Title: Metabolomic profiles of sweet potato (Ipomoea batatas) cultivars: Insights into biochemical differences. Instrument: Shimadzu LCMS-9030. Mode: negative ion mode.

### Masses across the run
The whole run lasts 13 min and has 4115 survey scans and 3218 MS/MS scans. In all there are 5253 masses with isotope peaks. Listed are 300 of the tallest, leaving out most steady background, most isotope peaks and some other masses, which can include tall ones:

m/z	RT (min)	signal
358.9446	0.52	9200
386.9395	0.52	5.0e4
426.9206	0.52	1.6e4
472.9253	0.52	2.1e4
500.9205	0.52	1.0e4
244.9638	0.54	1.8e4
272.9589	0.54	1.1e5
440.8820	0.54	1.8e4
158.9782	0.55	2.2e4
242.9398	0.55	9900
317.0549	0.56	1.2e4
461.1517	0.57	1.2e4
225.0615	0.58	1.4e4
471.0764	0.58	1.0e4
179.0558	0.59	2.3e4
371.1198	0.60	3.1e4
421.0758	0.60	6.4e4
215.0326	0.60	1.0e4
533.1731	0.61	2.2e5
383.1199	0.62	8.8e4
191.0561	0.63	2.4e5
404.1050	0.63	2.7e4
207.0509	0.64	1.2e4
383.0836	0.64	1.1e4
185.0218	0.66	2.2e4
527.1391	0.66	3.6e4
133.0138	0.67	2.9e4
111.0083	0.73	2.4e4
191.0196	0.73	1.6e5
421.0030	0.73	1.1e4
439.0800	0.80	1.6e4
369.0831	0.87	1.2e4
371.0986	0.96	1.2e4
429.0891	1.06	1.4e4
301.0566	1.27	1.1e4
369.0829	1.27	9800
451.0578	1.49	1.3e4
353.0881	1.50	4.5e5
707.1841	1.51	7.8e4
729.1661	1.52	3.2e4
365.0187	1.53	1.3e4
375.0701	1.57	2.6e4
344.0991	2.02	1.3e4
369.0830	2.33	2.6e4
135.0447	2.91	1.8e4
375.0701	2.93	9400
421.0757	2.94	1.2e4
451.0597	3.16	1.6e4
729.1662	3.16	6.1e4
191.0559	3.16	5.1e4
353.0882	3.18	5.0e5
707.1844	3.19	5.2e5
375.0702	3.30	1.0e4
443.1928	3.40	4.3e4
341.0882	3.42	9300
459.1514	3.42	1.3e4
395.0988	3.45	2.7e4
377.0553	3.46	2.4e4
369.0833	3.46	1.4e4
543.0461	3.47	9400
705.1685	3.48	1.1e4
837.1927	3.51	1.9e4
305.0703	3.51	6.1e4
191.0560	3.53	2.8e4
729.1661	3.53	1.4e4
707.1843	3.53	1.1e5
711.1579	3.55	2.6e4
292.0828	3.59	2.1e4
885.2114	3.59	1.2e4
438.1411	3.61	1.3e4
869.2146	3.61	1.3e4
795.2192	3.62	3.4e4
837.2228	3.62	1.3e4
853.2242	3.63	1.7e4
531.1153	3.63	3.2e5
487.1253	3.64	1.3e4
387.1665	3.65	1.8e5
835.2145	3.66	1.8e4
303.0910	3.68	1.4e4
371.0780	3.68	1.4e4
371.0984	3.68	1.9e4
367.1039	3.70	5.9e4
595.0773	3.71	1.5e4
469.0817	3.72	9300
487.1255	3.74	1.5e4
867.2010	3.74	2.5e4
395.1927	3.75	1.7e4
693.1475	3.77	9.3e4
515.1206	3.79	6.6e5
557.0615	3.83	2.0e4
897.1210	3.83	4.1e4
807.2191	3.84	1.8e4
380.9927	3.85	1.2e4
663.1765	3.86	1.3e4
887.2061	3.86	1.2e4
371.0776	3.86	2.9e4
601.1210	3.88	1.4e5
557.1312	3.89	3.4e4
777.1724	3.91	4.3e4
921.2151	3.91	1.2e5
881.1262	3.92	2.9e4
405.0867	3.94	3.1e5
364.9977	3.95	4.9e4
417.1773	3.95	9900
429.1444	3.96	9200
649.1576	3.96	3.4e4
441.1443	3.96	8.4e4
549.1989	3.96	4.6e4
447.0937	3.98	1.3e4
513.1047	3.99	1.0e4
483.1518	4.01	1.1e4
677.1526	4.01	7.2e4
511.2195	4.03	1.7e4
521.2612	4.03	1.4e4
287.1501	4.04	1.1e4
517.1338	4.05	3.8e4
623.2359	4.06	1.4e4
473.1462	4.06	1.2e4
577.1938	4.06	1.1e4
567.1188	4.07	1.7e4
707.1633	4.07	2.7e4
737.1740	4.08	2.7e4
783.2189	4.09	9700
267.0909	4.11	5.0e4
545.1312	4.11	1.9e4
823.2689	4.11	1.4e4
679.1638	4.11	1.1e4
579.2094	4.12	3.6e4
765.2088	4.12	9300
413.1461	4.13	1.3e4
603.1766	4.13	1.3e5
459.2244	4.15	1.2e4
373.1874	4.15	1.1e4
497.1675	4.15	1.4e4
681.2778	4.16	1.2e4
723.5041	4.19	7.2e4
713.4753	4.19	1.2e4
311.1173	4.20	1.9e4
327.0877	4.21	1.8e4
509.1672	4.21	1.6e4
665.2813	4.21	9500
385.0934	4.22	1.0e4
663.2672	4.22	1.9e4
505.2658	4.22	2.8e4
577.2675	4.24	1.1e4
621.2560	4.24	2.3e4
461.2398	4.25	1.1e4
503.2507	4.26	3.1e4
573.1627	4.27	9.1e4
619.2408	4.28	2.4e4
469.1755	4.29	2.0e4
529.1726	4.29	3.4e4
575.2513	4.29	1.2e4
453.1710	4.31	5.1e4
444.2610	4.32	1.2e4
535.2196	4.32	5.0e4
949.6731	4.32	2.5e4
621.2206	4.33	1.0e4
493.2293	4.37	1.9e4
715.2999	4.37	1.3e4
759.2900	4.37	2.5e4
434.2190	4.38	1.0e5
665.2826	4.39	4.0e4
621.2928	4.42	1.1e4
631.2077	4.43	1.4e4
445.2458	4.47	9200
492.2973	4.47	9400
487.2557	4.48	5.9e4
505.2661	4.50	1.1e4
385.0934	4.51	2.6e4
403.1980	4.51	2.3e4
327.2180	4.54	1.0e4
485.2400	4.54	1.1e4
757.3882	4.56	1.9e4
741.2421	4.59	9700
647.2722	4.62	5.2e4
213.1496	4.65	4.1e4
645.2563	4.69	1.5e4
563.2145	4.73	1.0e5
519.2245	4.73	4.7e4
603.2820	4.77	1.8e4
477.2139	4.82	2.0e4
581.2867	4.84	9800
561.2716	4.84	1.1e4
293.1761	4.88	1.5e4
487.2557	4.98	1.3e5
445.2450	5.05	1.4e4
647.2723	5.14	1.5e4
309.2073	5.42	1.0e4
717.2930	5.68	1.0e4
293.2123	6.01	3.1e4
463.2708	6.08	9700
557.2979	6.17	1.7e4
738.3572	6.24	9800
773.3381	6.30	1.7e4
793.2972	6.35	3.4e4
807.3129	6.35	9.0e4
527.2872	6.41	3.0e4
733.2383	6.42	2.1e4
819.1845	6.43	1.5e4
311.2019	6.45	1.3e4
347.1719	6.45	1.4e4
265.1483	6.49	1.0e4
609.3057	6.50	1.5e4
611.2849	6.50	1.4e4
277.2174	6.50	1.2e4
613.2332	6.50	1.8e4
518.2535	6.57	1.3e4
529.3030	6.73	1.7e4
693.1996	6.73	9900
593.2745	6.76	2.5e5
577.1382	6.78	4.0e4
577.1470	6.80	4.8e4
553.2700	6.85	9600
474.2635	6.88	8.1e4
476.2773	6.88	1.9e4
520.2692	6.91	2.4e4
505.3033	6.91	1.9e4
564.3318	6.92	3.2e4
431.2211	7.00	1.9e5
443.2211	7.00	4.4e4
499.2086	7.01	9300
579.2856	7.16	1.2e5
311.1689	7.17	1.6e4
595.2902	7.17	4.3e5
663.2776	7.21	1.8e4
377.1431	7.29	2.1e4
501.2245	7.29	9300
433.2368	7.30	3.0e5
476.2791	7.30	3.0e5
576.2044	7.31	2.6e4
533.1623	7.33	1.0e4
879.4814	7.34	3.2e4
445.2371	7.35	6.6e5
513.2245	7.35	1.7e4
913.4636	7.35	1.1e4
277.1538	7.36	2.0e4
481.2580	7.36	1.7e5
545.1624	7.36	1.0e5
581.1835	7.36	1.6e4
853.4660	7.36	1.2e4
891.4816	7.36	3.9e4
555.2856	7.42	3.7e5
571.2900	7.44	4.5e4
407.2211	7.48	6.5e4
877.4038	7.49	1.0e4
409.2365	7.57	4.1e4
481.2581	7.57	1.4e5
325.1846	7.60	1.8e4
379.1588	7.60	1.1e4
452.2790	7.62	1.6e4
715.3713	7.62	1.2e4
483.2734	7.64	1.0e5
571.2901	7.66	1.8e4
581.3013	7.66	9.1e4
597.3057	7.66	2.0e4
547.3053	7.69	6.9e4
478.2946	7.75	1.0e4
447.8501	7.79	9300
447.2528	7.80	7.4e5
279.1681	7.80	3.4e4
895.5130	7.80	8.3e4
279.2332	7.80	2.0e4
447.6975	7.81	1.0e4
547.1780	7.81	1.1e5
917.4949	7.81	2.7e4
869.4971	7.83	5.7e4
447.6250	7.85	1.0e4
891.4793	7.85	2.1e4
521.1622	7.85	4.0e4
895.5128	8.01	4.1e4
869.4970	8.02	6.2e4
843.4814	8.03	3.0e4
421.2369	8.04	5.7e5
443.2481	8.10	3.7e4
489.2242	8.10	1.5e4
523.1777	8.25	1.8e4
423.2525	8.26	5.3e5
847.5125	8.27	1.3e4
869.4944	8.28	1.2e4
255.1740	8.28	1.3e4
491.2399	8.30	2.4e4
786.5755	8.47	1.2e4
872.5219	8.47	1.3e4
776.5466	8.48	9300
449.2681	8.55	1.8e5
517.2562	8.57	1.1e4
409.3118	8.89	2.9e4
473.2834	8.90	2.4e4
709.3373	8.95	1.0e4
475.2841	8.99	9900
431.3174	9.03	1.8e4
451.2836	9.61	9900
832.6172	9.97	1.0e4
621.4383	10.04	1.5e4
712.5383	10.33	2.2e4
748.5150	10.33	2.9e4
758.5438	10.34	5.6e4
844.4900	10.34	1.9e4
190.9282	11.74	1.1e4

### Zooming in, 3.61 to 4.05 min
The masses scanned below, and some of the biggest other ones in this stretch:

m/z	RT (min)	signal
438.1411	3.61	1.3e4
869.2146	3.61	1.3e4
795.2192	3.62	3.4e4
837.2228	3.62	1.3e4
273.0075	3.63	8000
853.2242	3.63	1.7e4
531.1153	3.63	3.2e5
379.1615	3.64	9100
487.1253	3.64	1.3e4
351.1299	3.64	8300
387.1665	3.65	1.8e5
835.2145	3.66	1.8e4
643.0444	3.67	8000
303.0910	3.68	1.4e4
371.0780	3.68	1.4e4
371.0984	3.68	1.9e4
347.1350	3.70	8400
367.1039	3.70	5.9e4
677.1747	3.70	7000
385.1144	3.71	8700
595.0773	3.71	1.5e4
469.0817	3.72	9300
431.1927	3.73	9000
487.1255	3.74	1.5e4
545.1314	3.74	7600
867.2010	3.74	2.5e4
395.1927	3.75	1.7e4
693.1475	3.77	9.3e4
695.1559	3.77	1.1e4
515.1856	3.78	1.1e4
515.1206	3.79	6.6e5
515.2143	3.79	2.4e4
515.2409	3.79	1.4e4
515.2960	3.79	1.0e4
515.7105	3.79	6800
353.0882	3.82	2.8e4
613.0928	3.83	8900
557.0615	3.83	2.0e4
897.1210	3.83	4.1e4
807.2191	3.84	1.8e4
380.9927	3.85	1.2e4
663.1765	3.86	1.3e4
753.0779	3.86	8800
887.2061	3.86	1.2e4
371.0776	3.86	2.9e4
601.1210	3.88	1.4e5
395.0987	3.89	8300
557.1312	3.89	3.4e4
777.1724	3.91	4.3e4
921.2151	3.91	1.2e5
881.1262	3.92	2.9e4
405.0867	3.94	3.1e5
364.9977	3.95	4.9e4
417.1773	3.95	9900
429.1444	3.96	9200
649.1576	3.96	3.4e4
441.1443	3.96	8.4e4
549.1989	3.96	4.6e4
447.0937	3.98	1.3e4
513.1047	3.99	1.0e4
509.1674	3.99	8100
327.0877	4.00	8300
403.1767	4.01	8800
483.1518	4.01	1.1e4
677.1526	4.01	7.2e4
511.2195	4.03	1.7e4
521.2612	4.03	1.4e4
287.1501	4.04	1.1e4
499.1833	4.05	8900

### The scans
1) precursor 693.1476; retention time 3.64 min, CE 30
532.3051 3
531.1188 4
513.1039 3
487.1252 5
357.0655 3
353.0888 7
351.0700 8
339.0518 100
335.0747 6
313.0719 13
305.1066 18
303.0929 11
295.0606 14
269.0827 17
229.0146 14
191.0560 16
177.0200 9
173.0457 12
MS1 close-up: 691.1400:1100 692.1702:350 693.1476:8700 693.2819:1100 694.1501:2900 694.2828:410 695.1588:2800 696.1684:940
C34H29O16-; most likely C34H30O16 as [M-H]-. No structure assigned.
Annotated peaks:
  173.0457 C7H9O5-
  177.0200 C9H5O4-
  191.0560 C7H11O6-
  269.0827 C16H13O4-
  295.0606 C17H11O5-
  313.0719 C17H13O6-
  339.0518 C18H11O7-
  351.0700 C16H15O9-
  353.0888 C16H17O9-
  487.1252 C24H23O11-

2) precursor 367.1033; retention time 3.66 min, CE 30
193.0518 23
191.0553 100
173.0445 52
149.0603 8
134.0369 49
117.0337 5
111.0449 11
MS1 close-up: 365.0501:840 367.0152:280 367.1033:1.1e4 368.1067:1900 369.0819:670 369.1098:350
C17H20O9, [M-H]-: 3-O-Feruloylquinic acid or an isomer (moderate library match). COc1cc(C=CC(=O)OC2CC(O)(C(=O)O)CC(O)C2O)ccc1O Could also be Methyl chlorogenate (COC(=O)C1(O)CC(O)C(O)C(OC(=O)C=Cc2ccc(O)c(O)c2)C1). Belongs to Organic oxygen compounds > Organooxygen compounds.
Annotated peaks:
  111.0449 C6H7O2-
  117.0337 C8H5O-
  134.0369 C8H6O2-•
  149.0603 C9H9O2-
  173.0445 C7H9O5- (C10H10O4 lost)
  191.0553 C7H11O6- (C10H8O3 lost)

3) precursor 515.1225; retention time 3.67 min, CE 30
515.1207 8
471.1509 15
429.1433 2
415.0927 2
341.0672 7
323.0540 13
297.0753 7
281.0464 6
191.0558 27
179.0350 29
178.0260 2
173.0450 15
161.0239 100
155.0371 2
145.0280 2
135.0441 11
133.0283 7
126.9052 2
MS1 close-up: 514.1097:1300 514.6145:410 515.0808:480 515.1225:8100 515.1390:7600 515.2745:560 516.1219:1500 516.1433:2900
The ion is C25H23O12-. Likely class: Organooxygen compounds. May be an in-source fragment.
Annotated peaks:
  133.0283 C8H5O2-
  135.0441 C8H7O2-
  161.0239 C9H5O3-
  173.0450 C7H9O5-
  179.0350 C9H7O4-
  191.0558 C7H11O6-
  281.0464 C16H9O5-
  297.0753 C17H13O5-
  323.0540 C18H11O6- (C7H12O6 lost)
  341.0672 C18H13O7- (C7H10O5 lost)
  515.1207 precursor

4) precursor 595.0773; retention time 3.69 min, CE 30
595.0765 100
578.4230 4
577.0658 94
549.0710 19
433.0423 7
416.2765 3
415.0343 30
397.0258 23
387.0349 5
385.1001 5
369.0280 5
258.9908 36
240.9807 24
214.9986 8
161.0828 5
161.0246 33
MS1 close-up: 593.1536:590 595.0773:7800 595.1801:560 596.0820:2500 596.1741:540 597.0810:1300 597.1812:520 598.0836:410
The ion is C25H23O15S-. Likely class: Organooxygen compounds.
Annotated peaks:
  161.0246 C9H5O3-
  240.9807 C9H5O6S-
  258.9908 C9H7O7S-
  369.0280 C15H13O9S-
  387.0349 C18H11O10-
  397.0258 C12H13O15- (C13H10S lost)
  415.0343 C16H15O11S- (C9H8O4 lost)
  549.0710 C24H21O13S- (CH2O2 lost)
  577.0658 C25H21O14S- (H2O lost)
  595.0765 precursor

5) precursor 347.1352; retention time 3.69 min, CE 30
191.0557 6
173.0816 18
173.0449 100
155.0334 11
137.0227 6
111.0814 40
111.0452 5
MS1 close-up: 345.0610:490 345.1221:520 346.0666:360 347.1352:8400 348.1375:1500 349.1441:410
C15H23O9-; most likely C15H24O9 as [M-H]-. No structure assigned. Likely class: Organooxygen compounds.
Annotated peaks:
  111.0452 C6H7O2-
  111.0814 C7H11O-
  173.0449 C7H9O5- (C8H14O4 lost)
  173.0816 C8H13O4- (C7H10O5 lost)
  191.0557 C7H11O6- (C8H12O3 lost)
Possible structures for C15H24O9 [M-H]- (probability):
  O=C(O)CCCCCCC(=O)OC1CC(O)(C(=O)O)CC(O)C1O (in silico): 0.11
  none of these: 0.89

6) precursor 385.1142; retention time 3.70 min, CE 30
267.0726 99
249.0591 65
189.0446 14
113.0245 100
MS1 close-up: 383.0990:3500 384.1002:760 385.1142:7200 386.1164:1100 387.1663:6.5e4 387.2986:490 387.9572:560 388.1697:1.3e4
C17H21O10-; most likely C17H22O10 as [M-H]-. No structure assigned. Likely class: Organooxygen compounds.
Annotated peaks:
  113.0245 C5H5O3-
  267.0726 C9H15O9- (C8H6O lost)

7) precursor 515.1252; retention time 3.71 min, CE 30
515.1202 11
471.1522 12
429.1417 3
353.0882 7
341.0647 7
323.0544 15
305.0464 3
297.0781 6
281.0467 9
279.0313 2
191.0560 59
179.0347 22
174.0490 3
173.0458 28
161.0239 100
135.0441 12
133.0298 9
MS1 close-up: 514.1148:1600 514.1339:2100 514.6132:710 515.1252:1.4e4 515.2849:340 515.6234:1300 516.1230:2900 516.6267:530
Precursor ion composition C17H25F2N4O10S-; no structure assigned.
Annotated peaks:
  135.0441 C8H7O2-
  191.0560 C7H11O6-
  471.1522 C16H25F2N4O10- (CS lost)
  515.1202 precursor

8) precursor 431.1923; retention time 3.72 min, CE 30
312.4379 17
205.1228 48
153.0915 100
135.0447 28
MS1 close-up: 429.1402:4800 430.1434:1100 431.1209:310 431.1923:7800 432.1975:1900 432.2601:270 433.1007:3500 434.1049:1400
Ion formula probably C20H31O10-.
Annotated peaks:
  135.0447 C8H7O2-
  153.0915 C9H13O2-
  205.1228 C13H17O2-

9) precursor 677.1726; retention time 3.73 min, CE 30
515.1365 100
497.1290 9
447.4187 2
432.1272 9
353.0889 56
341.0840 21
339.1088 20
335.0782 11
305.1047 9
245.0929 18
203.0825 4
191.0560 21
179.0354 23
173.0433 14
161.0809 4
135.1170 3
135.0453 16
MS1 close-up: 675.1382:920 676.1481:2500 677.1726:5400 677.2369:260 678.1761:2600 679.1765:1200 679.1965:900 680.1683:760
C31H33O17-; most likely C31H34O17 as [M-H]-. No structure assigned.

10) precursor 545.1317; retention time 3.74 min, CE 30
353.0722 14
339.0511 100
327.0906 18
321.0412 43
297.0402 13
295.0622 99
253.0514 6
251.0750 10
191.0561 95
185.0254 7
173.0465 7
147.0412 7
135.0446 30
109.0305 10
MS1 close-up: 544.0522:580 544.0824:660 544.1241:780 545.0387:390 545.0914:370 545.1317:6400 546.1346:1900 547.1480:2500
C26H25O13-; most likely C26H26O13 as [M-H]-. No structure assigned.
Annotated peaks:
  135.0446 C8H7O2-
  191.0561 C7H11O6-
  253.0514 C15H9O4-
  297.0402 C16H9O6-
  339.0511 C18H11O7-
  353.0722 C12H17O12- (C14H8O lost)
Possible structures for C26H26O13 [M-H]- (probability):
  COC(=O)C1c2cc(C=CC(=O)OC3CC(O)(C(=O)O)CC(O)C3O)cc(O)c2OC1c1ccc(O)c(O)c1: 0.39
  none of these: 0.61

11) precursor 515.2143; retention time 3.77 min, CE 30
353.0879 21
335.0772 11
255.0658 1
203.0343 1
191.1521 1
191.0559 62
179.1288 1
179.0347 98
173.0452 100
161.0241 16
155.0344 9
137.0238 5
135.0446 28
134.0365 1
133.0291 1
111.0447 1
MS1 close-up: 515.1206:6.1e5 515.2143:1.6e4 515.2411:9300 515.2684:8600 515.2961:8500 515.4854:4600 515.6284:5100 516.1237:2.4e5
Candidate ion formulas, none certain: C24H35O12-, score 0.92. The first would be C24H36O12 as [M-H]-. Under C24H35O12-: fragments: 353.0879 C16H17O9-, 191.0559 C7H11O6-, 179.0347 C9H7O4-, 173.0452 C7H9O5-, 161.0241 C9H5O3-, 155.0344 C7H7O4-, 137.0238 C7H5O3-, 135.0446 C8H7O2-. The spectrum may be mixed.

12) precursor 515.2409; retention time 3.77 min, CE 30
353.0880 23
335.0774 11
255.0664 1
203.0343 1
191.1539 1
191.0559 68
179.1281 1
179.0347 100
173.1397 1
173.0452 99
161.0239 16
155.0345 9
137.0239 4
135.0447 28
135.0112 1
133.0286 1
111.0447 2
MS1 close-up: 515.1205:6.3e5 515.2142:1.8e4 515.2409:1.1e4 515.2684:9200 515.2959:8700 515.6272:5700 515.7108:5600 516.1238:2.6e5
Candidate ion formulas, none certain: C27H35N2O8-, score 0.61. The first would be C27H36N2O8 as [M-H]-. Under C27H35N2O8-: fragments: 335.0774 C16H15O8-, 191.0559 C7H11O6-, 179.0347 C9H7O4-, 173.0452 C7H9O5-, 161.0239 C9H5O3-, 155.0345 C7H7O4-, 137.0239 C7H5O3-, 135.0447 C8H7O2-. The spectrum may be mixed.

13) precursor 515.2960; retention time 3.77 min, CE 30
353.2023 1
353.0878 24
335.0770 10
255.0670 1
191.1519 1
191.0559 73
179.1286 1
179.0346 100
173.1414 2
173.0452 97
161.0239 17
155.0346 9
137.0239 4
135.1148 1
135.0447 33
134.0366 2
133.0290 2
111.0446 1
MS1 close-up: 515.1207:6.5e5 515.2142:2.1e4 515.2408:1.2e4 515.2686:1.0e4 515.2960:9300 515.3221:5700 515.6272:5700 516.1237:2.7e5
Likely multiply charged ion. This ion alone may not settle the call. The spectrum may be mixed.

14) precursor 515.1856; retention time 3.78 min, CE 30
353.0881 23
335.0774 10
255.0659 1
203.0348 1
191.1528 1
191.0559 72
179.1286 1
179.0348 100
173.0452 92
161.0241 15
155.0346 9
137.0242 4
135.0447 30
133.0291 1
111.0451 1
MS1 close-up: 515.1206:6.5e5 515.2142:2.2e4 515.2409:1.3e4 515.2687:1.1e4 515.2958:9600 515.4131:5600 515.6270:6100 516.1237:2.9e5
Candidate ion formulas, none certain: C26H31N2O7S-, score 0.19. The spectrum may be mixed.

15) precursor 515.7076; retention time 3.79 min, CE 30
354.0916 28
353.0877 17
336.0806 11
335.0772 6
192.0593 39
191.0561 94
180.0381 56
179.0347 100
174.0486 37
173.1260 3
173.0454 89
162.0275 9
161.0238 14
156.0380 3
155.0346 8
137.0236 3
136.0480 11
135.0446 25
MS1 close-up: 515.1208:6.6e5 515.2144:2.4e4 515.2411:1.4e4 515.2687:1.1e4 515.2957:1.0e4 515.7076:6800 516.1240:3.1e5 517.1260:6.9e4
Likely multiply charged ion. This ion alone may not settle the call. The spectrum may be mixed.

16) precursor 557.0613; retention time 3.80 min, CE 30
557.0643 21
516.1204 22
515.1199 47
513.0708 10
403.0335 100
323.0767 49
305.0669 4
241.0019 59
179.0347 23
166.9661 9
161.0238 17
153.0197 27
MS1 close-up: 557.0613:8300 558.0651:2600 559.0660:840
C22H21O15S-; most likely C22H22O15S as [M-H]-. No structure assigned.
Annotated peaks:
  153.0197 C7H5O4-
  161.0238 C9H5O3-
  166.9661 C3H3O6S-
  179.0347 C9H7O4-
  241.0019 C6H9O8S-
  305.0669 C15H13O7-
  323.0767 C15H15O8-
  403.0335 C15H15O11S- (C7H6O4 lost)
  513.0708 C21H21O13S- (CO2 lost)
  557.0643 precursor
Possible structures for C22H22O15S [M-H]- (probability):
  O=C(C=Cc1ccc(O)c(O)c1)OCC1OC(Oc2ccc(C(=O)O)cc2O)C(O)C(OS(=O)(=O)O)C1O (in silico): 0.10
  none of these: 0.90

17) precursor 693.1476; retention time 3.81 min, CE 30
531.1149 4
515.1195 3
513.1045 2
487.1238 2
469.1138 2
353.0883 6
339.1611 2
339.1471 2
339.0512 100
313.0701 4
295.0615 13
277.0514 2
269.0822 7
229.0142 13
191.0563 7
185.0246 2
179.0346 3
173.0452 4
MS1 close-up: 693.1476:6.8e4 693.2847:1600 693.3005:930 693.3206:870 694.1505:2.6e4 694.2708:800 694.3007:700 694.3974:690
C34H29O16-; most likely C34H30O16 as [M-H]-. No structure assigned.
Annotated peaks:
  191.0563 C7H11O6-
  269.0822 C16H13O4-
  295.0615 C17H11O5-
  339.0512 C18H11O7-
  353.0883 C16H17O9-

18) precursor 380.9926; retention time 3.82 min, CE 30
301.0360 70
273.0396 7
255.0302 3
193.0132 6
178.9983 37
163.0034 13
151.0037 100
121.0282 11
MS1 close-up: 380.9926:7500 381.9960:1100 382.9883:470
The ion is C15H9O10S-. Likely class: Flavonoids.
Annotated peaks:
  193.0132 C9H5O5- (C6H4O5S lost)
  273.0396 C14H9O6- (CO4S lost)
  301.0360 C15H9O7- (SO3 lost)

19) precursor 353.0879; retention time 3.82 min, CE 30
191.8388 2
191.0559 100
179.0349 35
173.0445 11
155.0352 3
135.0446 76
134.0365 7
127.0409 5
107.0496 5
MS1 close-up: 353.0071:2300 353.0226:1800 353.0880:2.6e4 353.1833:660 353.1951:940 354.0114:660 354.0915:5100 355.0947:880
Chlorogenic Acid, C16H18O9, [M-H]-, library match (level 2). SMILES O=C(C=Cc1ccc(O)c(O)c1)OC1CC(O)(C(=O)O)CC(O)C1O The isomer Cryptochlorogenic acid (O=C(C=Cc1ccc(O)c(O)c1)OC1C(O)CC(O)(C(=O)O)CC1O) fits about as well. Compound class: Organic oxygen compounds / Organooxygen compounds.
Annotated peaks:
  107.0496 C7H7O-
  135.0446 C8H7O2-
  155.0352 C7H7O4- (C9H10O5 lost)
  173.0445 C7H9O5- (C9H8O4 lost)
  179.0349 C9H7O4- (C7H10O5 lost)
  191.0559 C7H11O6- (C9H6O3 lost)

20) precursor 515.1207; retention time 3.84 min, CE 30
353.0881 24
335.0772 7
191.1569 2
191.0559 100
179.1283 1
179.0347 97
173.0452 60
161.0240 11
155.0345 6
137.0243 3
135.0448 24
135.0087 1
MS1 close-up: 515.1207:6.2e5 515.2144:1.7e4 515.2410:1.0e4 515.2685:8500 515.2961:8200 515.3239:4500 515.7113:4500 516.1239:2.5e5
The ion is C25H23O12-. May be an in-source fragment.
Annotated peaks:
  135.0448 C8H7O2-
  155.0345 C7H7O4-
  161.0240 C9H5O3-
  173.0452 C7H9O5-
  179.0347 C9H7O4-
  191.0559 C7H11O6-
  335.0772 C16H15O8- (C9H8O4 lost)
  353.0881 C16H17O9- (C9H6O3 lost)

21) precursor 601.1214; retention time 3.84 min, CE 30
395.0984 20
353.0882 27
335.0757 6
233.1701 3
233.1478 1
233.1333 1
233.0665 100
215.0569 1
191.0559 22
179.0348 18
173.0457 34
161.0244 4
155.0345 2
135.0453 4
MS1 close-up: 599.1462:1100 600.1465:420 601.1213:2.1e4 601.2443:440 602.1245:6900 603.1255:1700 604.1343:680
C28H25O15-; most likely C28H26O15 as [M-H]-. No structure assigned. Likely class: Carboxylic acids and derivatives.
Annotated peaks:
  173.0457 C7H9O5-
  179.0348 C9H7O4-
  191.0559 C7H11O6-
  233.0665 C9H13O7-
  335.0757 C16H15O8-
  353.0882 C16H17O9-
  395.0984 C18H19O10-
Possible structures for C28H26O15 [M-H]- (probability):
  O=C(O)CC(=O)OC1C(OC(=O)C=Cc2ccc(O)c(O)c2)CC(O)(C(=O)O)CC1OC(=O)C=Cc1ccc(O)c(O)c1: 0.19
  O=C(O)CC(=O)OC1CC(O)(C(=O)O)CC(OC(=O)C=Cc2ccc(O)c(O)c2)C1OC(=O)C=Cc1ccc(O)c(O)c1: 0.10
  O=C(O)CC(=O)OC1CC(OC(=O)C=Cc2ccc(O)c(O)c2)(C(=O)O)CC(OC(=O)C=Cc2ccc(O)c(O)c2)C1O: 0.10
  O=C(O)CC(=O)OC1C(O)CC(OC(=O)C=Cc2ccc(O)c(O)c2)(C(=O)O)CC1OC(=O)C=Cc1ccc(O)c(O)c1: 0.07
  COC(=O)C(=O)OC1(C(=O)O)CC(OC(=O)C=Cc2ccc(O)c(O)c2)C(O)C(OC(=O)C=Cc2ccc(O)c(O)c2)C1: 0.06
  none of these: 0.48

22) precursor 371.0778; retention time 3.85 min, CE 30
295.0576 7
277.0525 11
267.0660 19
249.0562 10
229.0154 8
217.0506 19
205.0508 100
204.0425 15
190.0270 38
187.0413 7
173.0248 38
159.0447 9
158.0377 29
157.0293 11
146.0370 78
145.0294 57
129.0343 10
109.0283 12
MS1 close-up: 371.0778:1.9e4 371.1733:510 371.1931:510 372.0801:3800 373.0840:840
C19H15O8-; most likely C19H16O8 as [M-H]-. No structure assigned.
Annotated peaks:
  109.0283 C6H5O2-
  129.0343 C9H5O-
  145.0294 C9H5O2-
  146.0370 C9H6O2-•
  158.0377 C10H6O2-•
  159.0447 C10H7O2-
  190.0270 C10H6O4-•
  204.0425 C11H8O4-•
  205.0508 C11H9O4- (C8H6O4 lost)
  217.0506 C12H9O4- (C7H6O4 lost)
  249.0562 C16H9O3- (C3H6O5 lost)
  267.0660 C16H11O4- (C3H4O4 lost)
Possible structures for C19H16O8 [M-H]- (probability):
  COC(=O)C1OC(=O)C(=Cc2ccc(O)c(O)c2)C1c1ccc(O)c(O)c1: 0.07
  COC(=O)C1C(=Cc2ccc(O)c(O)c2)C(=O)OC1c1ccc(O)c(O)c1 (in silico): 0.07
  none of these: 0.86

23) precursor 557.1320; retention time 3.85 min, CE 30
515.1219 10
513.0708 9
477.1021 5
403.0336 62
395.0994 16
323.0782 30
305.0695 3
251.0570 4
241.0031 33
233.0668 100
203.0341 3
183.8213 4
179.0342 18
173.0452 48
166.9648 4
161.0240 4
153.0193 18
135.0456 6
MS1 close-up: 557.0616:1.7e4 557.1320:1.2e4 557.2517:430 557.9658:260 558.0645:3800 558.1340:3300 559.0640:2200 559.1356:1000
C27H25O13-; most likely C27H26O13 as [M-H]-. No structure assigned.
Annotated peaks:
  135.0456 C8H7O2-
  153.0193 C7H5O4-
  161.0240 C9H5O3-
  173.0452 C7H9O5-
  179.0342 C9H7O4-
  233.0668 C9H13O7-
  323.0782 C15H15O8-
  395.0994 C18H19O10- (C9H6O3 lost)
  477.1021 C22H21O12- (C5H4O lost)
Possible structures for C27H26O13 [M-H]- (probability):
  CC(=O)OC1CC(O)(C(=O)O)CC(OC(=O)C=Cc2ccc(O)c(O)c2)C1OC(=O)C=Cc1ccc(O)c(O)c1 (in silico): 0.06
  CC(=O)OC1C(OC(=O)C=Cc2ccc(O)c(O)c2)CC(O)(C(=O)O)CC1OC(=O)C=Cc1ccc(O)c(O)c1 (in silico): 0.05
  none of these: 0.89

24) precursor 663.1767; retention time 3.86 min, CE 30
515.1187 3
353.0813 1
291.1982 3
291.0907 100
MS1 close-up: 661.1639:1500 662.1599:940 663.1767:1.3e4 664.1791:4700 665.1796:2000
Ion formula probably C34H31O14-. This ion alone may not settle the call.

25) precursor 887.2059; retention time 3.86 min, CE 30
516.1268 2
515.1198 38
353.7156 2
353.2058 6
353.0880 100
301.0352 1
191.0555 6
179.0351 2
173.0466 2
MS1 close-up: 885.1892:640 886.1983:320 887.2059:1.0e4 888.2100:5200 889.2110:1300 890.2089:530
Ion formula probably C44H39O20-.
Annotated peaks:
  191.0555 C7H11O6-
  353.0880 C16H17O9-
  515.1198 C25H23O12-

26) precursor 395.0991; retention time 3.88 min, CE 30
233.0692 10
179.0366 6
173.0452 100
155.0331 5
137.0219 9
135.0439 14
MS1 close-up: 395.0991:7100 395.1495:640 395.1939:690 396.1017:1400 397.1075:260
Elutes with scan 21, which has this ion among its fragments, so it may be a piece formed before the scan. Without that clue: The ion is C18H19O10-. This scan alone may not settle the call.
Annotated peaks:
  173.0452 C7H9O5-
Possible structures for C18H20O10 [M-H]- (probability):
  CC(=O)OC1C(O)CC(O)(C(=O)O)CC1OC(=O)C=Cc1ccc(O)c(O)c1: 0.23
  CC(=O)OC1CC(O)(C(=O)O)CC(OC(=O)C=Cc2ccc(O)c(O)c2)C1O: 0.03
  none of these: 0.74

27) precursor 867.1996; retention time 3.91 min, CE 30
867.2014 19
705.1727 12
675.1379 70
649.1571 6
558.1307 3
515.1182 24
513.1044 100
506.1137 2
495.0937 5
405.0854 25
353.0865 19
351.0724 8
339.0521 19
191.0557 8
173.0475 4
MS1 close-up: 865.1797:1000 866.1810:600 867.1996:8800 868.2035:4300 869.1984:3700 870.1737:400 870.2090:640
Ion formula probably C41H39O21-.
Annotated peaks:
  191.0557 C7H11O6-
  339.0521 C18H11O7-
  351.0724 C16H15O9-
  353.0865 C16H17O9-
  495.0937 C25H19O11-
  513.1044 C25H21O12-
  515.1182 C25H23O12-
  649.1571 C33H29O14-
  675.1379 C27H31O20- (C14H8O lost)
  867.2014 precursor

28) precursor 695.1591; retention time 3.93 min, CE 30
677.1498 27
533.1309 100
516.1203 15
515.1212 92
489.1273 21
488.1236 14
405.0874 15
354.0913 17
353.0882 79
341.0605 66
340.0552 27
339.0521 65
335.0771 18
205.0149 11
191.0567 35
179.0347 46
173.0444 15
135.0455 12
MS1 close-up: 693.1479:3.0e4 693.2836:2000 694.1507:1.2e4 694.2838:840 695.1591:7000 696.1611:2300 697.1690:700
The ion is C34H31O16-. Likely class: Organooxygen compounds.
Annotated peaks:
  135.0455 C8H7O2-
  173.0444 C7H9O5-
  179.0347 C9H7O4-
  191.0567 C7H11O6-
  335.0771 C16H15O8-
  339.0521 C18H11O7-
  353.0882 C16H17O9-
  488.1236 C31H20O6-•
  515.1212 C25H23O12- (C9H8O4 lost)
  516.1203 C32H20O7-•
  533.1309 C25H25O13- (C9H6O3 lost)
  677.1498 C34H29O15- (H2O lost)

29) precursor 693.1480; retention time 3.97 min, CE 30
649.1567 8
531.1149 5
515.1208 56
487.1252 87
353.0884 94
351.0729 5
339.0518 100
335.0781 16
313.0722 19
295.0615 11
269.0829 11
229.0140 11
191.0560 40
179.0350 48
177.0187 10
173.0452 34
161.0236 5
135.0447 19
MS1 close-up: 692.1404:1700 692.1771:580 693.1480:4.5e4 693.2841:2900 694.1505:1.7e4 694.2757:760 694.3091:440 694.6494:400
The ion is C34H29O16-.
Annotated peaks:
  135.0447 C8H7O2-
  161.0236 C9H5O3-
  173.0452 C7H9O5-
  177.0187 C9H5O4-
  179.0350 C9H7O4-
  191.0560 C7H11O6-
  295.0615 C17H11O5-
  313.0722 C17H13O6-
  335.0781 C16H15O8-
  339.0518 C18H11O7-
  351.0729 C16H15O9-
  353.0884 C16H17O9-
  487.1252 C24H23O11-
  515.1208 C25H23O12- (C9H6O4 lost)
  531.1149 C25H23O13- (C9H6O3 lost)
  649.1567 C33H29O14- (CO2 lost)

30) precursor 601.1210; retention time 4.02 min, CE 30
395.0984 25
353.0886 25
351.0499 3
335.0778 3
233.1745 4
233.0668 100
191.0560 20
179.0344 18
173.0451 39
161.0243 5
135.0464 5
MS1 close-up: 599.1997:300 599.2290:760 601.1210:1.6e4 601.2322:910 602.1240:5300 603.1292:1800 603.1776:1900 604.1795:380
C28H25O15-; most likely C28H26O15 as [M-H]-. No structure assigned. Likely class: Carboxylic acids and derivatives.
Annotated peaks:
  161.0243 C9H5O3-
  173.0451 C7H9O5-
  179.0344 C9H7O4-
  191.0560 C7H11O6-
  233.0668 C9H13O7-
  353.0886 C16H17O9-
  395.0984 C18H19O10-
Possible structures for C28H26O15 [M-H]- (probability):
  O=C(O)CC(=O)OC1C(OC(=O)C=Cc2ccc(O)c(O)c2)CC(O)(C(=O)O)CC1OC(=O)C=Cc1ccc(O)c(O)c1: 0.19
  O=C(O)CC(=O)OC1CC(O)(C(=O)O)CC(OC(=O)C=Cc2ccc(O)c(O)c2)C1OC(=O)C=Cc1ccc(O)c(O)c1: 0.10
  O=C(O)CC(=O)OC1CC(OC(=O)C=Cc2ccc(O)c(O)c2)(C(=O)O)CC(OC(=O)C=Cc2ccc(O)c(O)c2)C1O: 0.10
  O=C(O)CC(=O)OC1C(O)CC(OC(=O)C=Cc2ccc(O)c(O)c2)(C(=O)O)CC1OC(=O)C=Cc1ccc(O)c(O)c1: 0.07
  COC(=O)C(=O)OC1(C(=O)O)CC(OC(=O)C=Cc2ccc(O)c(O)c2)C(O)C(OC(=O)C=Cc2ccc(O)c(O)c2)C1: 0.06
  none of these: 0.48

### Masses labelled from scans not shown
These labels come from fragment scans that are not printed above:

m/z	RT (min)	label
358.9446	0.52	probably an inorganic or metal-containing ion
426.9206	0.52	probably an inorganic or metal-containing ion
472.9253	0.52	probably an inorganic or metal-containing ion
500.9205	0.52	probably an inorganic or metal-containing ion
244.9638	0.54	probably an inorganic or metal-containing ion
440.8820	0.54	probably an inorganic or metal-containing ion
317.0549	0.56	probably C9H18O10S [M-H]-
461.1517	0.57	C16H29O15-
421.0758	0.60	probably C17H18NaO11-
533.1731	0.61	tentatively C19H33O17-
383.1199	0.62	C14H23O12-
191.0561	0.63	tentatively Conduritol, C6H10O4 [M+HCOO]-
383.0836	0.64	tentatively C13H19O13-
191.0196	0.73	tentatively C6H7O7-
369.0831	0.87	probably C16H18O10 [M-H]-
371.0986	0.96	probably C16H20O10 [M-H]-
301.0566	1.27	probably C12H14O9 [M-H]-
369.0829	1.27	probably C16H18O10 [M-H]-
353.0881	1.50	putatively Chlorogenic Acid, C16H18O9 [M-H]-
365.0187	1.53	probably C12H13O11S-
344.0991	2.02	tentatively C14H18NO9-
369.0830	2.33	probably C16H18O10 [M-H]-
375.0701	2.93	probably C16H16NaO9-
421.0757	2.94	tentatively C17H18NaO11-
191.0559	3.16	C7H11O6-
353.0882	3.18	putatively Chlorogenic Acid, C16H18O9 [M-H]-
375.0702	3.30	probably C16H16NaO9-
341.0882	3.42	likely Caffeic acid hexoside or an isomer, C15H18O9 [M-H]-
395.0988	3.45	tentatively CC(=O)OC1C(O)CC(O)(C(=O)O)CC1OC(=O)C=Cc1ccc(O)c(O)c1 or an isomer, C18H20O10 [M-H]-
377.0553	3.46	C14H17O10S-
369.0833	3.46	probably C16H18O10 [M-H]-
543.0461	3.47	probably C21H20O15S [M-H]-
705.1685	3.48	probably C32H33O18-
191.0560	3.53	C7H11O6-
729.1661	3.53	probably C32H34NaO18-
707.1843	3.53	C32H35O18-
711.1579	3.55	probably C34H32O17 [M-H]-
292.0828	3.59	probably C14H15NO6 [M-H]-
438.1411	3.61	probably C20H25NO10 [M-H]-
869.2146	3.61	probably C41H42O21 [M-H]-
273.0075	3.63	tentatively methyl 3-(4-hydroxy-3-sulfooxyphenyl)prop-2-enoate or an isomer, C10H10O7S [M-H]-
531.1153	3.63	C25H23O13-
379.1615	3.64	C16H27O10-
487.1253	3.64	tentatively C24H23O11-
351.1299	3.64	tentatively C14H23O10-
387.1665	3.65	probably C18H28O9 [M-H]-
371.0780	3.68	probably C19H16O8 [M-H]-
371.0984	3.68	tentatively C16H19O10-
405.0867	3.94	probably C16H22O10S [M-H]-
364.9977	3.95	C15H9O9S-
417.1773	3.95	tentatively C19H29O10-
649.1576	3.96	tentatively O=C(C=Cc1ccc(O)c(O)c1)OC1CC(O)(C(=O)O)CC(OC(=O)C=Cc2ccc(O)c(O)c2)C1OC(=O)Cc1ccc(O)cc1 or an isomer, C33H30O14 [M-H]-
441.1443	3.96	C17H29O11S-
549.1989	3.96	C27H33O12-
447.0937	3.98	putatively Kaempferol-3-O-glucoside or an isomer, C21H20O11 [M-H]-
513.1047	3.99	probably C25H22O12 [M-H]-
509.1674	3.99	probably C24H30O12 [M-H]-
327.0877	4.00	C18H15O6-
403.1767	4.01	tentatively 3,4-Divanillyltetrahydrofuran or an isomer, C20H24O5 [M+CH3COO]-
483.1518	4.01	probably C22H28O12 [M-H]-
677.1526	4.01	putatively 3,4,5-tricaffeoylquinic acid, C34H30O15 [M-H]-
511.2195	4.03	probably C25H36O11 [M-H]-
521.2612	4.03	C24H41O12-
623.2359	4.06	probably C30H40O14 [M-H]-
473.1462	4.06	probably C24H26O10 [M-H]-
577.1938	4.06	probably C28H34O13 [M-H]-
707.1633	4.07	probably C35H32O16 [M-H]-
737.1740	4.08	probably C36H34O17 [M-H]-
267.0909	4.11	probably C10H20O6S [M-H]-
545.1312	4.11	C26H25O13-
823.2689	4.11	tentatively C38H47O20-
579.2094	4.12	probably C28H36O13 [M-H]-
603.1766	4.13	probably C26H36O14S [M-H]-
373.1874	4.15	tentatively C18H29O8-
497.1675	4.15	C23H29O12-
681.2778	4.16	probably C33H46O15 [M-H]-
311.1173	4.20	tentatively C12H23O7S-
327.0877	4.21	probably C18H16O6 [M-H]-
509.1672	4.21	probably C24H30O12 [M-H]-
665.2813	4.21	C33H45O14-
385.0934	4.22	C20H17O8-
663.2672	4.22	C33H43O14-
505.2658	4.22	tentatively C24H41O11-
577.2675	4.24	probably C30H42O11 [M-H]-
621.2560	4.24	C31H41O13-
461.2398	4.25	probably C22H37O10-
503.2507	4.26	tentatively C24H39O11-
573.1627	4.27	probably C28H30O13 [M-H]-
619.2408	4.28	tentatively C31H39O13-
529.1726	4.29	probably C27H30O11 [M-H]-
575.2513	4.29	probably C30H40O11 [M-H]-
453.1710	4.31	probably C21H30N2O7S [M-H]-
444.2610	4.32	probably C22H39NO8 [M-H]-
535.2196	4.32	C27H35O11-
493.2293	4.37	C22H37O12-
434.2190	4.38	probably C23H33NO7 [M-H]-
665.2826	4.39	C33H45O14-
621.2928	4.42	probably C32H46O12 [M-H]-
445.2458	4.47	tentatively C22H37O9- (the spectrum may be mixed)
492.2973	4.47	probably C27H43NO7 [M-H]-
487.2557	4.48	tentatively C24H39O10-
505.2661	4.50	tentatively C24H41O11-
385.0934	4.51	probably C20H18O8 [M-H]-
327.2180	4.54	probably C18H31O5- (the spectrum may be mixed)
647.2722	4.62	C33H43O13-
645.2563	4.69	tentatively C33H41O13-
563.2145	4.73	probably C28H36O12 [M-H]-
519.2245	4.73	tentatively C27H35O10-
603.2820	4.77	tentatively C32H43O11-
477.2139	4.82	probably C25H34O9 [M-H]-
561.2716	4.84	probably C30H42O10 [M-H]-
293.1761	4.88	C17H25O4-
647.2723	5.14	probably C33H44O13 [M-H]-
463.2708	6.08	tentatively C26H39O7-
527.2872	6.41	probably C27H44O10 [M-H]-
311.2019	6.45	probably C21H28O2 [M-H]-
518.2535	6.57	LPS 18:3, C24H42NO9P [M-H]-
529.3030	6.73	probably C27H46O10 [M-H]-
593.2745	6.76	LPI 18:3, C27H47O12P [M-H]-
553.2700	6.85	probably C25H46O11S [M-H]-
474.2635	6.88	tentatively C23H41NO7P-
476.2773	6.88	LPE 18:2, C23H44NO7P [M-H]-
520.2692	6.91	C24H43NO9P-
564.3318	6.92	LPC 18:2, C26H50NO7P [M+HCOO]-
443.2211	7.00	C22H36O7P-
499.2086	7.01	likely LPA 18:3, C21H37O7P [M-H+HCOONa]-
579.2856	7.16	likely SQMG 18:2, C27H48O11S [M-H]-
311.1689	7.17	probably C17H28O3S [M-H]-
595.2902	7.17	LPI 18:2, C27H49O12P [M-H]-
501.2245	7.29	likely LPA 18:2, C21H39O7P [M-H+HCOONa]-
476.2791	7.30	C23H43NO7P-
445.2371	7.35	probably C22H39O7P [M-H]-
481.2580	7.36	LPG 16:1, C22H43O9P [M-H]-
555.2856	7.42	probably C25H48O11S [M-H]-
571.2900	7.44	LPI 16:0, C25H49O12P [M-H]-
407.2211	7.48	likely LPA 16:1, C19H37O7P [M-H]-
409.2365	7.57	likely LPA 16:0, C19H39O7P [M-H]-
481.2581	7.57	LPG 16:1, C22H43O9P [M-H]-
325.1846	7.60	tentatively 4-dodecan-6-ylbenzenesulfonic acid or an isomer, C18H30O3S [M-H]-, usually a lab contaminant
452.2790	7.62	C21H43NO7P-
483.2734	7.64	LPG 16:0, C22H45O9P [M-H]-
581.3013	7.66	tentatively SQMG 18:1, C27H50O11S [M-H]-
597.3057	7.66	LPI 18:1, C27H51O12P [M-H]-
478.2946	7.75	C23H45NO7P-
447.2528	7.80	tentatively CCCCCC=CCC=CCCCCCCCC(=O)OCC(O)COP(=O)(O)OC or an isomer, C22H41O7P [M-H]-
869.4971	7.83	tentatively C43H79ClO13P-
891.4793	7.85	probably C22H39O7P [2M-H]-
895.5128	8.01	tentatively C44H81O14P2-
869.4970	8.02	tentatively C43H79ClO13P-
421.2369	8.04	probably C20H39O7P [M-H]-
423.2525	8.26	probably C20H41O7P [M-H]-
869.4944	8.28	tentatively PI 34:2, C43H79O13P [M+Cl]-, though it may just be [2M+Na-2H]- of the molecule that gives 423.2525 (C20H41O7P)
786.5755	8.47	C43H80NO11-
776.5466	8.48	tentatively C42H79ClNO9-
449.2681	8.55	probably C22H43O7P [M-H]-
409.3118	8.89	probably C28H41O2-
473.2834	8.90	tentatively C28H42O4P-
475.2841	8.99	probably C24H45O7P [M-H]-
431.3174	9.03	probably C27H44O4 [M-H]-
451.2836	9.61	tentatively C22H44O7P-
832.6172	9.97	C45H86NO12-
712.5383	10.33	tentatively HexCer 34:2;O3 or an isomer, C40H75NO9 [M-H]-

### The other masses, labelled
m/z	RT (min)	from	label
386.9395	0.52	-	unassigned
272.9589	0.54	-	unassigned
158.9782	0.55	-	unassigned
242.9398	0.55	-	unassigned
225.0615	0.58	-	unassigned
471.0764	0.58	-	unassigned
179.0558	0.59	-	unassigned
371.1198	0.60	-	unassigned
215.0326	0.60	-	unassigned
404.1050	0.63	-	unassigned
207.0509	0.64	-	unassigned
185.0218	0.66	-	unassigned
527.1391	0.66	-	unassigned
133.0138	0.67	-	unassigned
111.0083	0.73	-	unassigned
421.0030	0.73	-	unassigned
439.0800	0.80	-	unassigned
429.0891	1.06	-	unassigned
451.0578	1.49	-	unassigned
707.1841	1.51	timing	probably [2M-H]- of the molecule that gives 353.0881 (putatively Chlorogenic Acid)
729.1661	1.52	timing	probably [2M+Na-2H]- of the molecule that gives 353.0881 (putatively Chlorogenic Acid)
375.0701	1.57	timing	probably [M+Na-2H]- of the molecule that gives 353.0881 (putatively Chlorogenic Acid)
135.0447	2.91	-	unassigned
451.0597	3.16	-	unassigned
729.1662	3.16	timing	probably [2M+Na-2H]- of the molecule that gives 353.0882 (putatively Chlorogenic Acid)
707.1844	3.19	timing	probably [2M-H]- of the molecule that gives 353.0882 (putatively Chlorogenic Acid)
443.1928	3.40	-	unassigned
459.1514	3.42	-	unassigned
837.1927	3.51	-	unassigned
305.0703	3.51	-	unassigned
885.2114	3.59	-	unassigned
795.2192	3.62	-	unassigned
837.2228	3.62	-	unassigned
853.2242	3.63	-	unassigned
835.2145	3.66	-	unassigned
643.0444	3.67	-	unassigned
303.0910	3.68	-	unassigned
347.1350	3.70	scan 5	probably C15H24O9 [M-H]-
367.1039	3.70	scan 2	tentatively 3-O-Feruloylquinic acid or an isomer, C17H20O9 [M-H]-
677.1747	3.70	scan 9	probably C31H34O17 [M-H]-
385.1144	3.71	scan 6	probably C17H22O10 [M-H]-
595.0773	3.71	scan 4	C25H23O15S-
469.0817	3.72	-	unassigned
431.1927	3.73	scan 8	tentatively C20H31O10-
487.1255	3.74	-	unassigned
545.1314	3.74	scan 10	probably C26H26O13 [M-H]-
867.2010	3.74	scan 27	tentatively C41H39O21-
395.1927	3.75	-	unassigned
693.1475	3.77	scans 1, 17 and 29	probably C34H30O16 [M-H]-
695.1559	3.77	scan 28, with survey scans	probably an isotope peak of 693.1475, and not the ion that its scan alone suggests
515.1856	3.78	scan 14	unassigned
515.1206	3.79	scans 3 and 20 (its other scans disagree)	C25H23O12-
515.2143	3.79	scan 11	unassigned
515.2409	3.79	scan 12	unassigned
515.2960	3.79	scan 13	probably a multiply charged ion
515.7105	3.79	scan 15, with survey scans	probably an isotope peak of 515.2143
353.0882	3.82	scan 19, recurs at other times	putatively Chlorogenic Acid or an isomer, C16H18O9 [M-H]- (perhaps background, or a peak's tail)
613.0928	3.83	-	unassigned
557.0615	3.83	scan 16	probably C22H22O15S [M-H]-
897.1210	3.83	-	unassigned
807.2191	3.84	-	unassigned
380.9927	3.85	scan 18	C15H9O10S-
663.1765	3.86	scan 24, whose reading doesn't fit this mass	unassigned
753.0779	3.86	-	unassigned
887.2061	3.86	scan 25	tentatively C44H39O20-
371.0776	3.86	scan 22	probably C19H16O8 [M-H]-
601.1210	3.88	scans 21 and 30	probably C28H26O15 [M-H]-
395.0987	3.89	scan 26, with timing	C18H19O10-, probably an in-source fragment of the molecule that gives 601.1210 (C28H26O15)
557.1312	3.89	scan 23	probably C27H26O13 [M-H]-
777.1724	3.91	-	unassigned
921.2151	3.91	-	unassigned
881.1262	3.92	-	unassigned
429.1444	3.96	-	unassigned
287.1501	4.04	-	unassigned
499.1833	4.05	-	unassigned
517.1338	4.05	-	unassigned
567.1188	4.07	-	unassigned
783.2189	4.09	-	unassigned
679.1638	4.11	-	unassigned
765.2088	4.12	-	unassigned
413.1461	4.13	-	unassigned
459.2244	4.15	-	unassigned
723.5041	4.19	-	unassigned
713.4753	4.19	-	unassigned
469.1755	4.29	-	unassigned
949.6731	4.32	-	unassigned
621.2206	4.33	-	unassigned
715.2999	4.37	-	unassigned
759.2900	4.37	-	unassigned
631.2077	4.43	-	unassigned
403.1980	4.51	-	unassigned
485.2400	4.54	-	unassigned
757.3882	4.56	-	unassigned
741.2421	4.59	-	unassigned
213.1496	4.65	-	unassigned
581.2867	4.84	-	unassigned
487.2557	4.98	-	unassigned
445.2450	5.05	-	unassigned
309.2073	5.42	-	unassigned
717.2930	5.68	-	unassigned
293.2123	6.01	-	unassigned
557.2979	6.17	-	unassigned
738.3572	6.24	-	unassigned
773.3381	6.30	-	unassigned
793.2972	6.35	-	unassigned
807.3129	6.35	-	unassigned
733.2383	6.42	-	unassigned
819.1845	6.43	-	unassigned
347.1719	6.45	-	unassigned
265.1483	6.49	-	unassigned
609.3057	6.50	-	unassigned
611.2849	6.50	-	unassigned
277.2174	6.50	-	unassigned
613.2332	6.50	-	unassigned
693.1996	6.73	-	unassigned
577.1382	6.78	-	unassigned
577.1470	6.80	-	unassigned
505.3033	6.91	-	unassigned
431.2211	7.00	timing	probably [M-H]- of the molecule that gives 499.2086 (likely LPA 18:3)
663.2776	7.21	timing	probably [M-H+HCOONa]- of the molecule that gives 595.2902 (LPI 18:2)
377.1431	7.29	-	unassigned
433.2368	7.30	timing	probably [M-H]- of the molecule that gives 501.2245 (likely LPA 18:2)
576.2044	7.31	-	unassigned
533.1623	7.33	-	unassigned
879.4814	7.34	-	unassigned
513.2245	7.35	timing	probably [M-H+HCOONa]- of the molecule that gives 445.2371 (C22H39O7P)
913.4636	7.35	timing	probably [2M+Na-2H]- of the molecule that gives 445.2371 (C22H39O7P)
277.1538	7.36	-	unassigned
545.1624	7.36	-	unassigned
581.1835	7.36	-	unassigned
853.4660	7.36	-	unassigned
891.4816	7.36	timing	probably [2M-H]- of the molecule that gives 445.2371 (C22H39O7P)
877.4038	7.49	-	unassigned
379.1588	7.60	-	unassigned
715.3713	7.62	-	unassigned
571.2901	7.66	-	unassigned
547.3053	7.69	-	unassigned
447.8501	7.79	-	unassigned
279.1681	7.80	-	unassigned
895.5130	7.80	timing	probably [2M-H]- of the molecule that gives 447.2528 (tentatively CCCCCC=CCC=CCCCCCCCC(=O)OCC(O)COP(=O)(O)OC or an isomer)
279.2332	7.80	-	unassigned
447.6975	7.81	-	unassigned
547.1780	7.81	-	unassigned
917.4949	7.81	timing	probably [2M+Na-2H]- of the molecule that gives 447.2528 (tentatively CCCCCC=CCC=CCCCCCCCC(=O)OCC(O)COP(=O)(O)OC or an isomer)
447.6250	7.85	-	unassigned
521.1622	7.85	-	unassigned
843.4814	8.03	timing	probably [2M-H]- of the molecule that gives 421.2369 (C20H39O7P)
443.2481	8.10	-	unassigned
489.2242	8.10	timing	probably [M-H+HCOONa]- of the molecule that gives 421.2369 (C20H39O7P)
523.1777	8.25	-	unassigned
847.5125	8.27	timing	probably [2M-H]- of the molecule that gives 423.2525 (C20H41O7P)
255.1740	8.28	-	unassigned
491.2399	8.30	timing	probably [M-H+HCOONa]- of the molecule that gives 423.2525 (C20H41O7P)
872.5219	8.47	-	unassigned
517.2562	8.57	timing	probably [M-H+HCOONa]- of the molecule that gives 449.2681 (C22H43O7P)
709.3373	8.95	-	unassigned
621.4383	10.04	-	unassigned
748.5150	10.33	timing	probably [M+Cl]- of the molecule that gives 712.5383 (tentatively HexCer 34:2;O3 or an isomer)
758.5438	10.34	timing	probably [M+HCOO]- of the molecule that gives 712.5383 (tentatively HexCer 34:2;O3 or an isomer)
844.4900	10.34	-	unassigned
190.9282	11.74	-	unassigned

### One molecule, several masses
- At 1.50 min, 4 masses probably come from one molecule, putatively Chlorogenic Acid (C16H18O9): 353.0881 [M-H]-, 375.0701 [M+Na-2H]-, 707.1841 [2M-H]- and 729.1661 [2M+Na-2H]-.
- At 3.18 min, 3 masses probably come from one molecule, putatively Chlorogenic Acid (C16H18O9): 353.0882 [M-H]-, 707.1844 [2M-H]- and 729.1662 [2M+Na-2H]-.
- At 3.88 min, 2 masses probably come from one molecule, C28H26O15: 601.1210 [M-H]- and 395.0987 fragment.
- At 7.01 min, 2 masses probably come from one molecule, likely LPA 18:3 (C21H37O7P): 499.2086 [M-H+HCOONa]- and 431.2211 [M-H]-.
- At 7.17 min, 2 masses probably come from one molecule, LPI 18:2 (C27H49O12P): 595.2902 [M-H]- and 663.2776 [M-H+HCOONa]-.
- At 7.29 min, 2 masses probably come from one molecule, likely LPA 18:2 (C21H39O7P): 501.2245 [M-H+HCOONa]- and 433.2368 [M-H]-.
- At 7.35 min, 4 masses probably come from one molecule, C22H39O7P: 445.2371 [M-H]-, 513.2245 [M-H+HCOONa]-, 891.4816 [2M-H]- and 913.4636 [2M+Na-2H]-.
- At 7.80 min, 3 masses probably come from one molecule, tentatively CCCCCC=CCC=CCCCCCCCC(=O)OCC(O)COP(=O)(O)OC or an isomer (C22H41O7P): 447.2528 [M-H]-, 895.5130 [2M-H]- and 917.4949 [2M+Na-2H]-.
- At 8.04 min, 3 masses probably come from one molecule, C20H39O7P: 421.2369 [M-H]-, 489.2242 [M-H+HCOONa]- and 843.4814 [2M-H]-.
- At 8.26 min, 3 masses probably come from one molecule, C20H41O7P: 423.2525 [M-H]-, 491.2399 [M-H+HCOONa]- and 847.5125 [2M-H]-.
- At 8.55 min, 2 masses probably come from one molecule, C22H43O7P: 449.2681 [M-H]- and 517.2562 [M-H+HCOONa]-.
- At 10.33 min, 3 masses probably come from one molecule, tentatively HexCer 34:2;O3 or an isomer (C40H75NO9): 712.5383 [M-H]-, 758.5438 [M+HCOO]- and 748.5150 [M+Cl]-.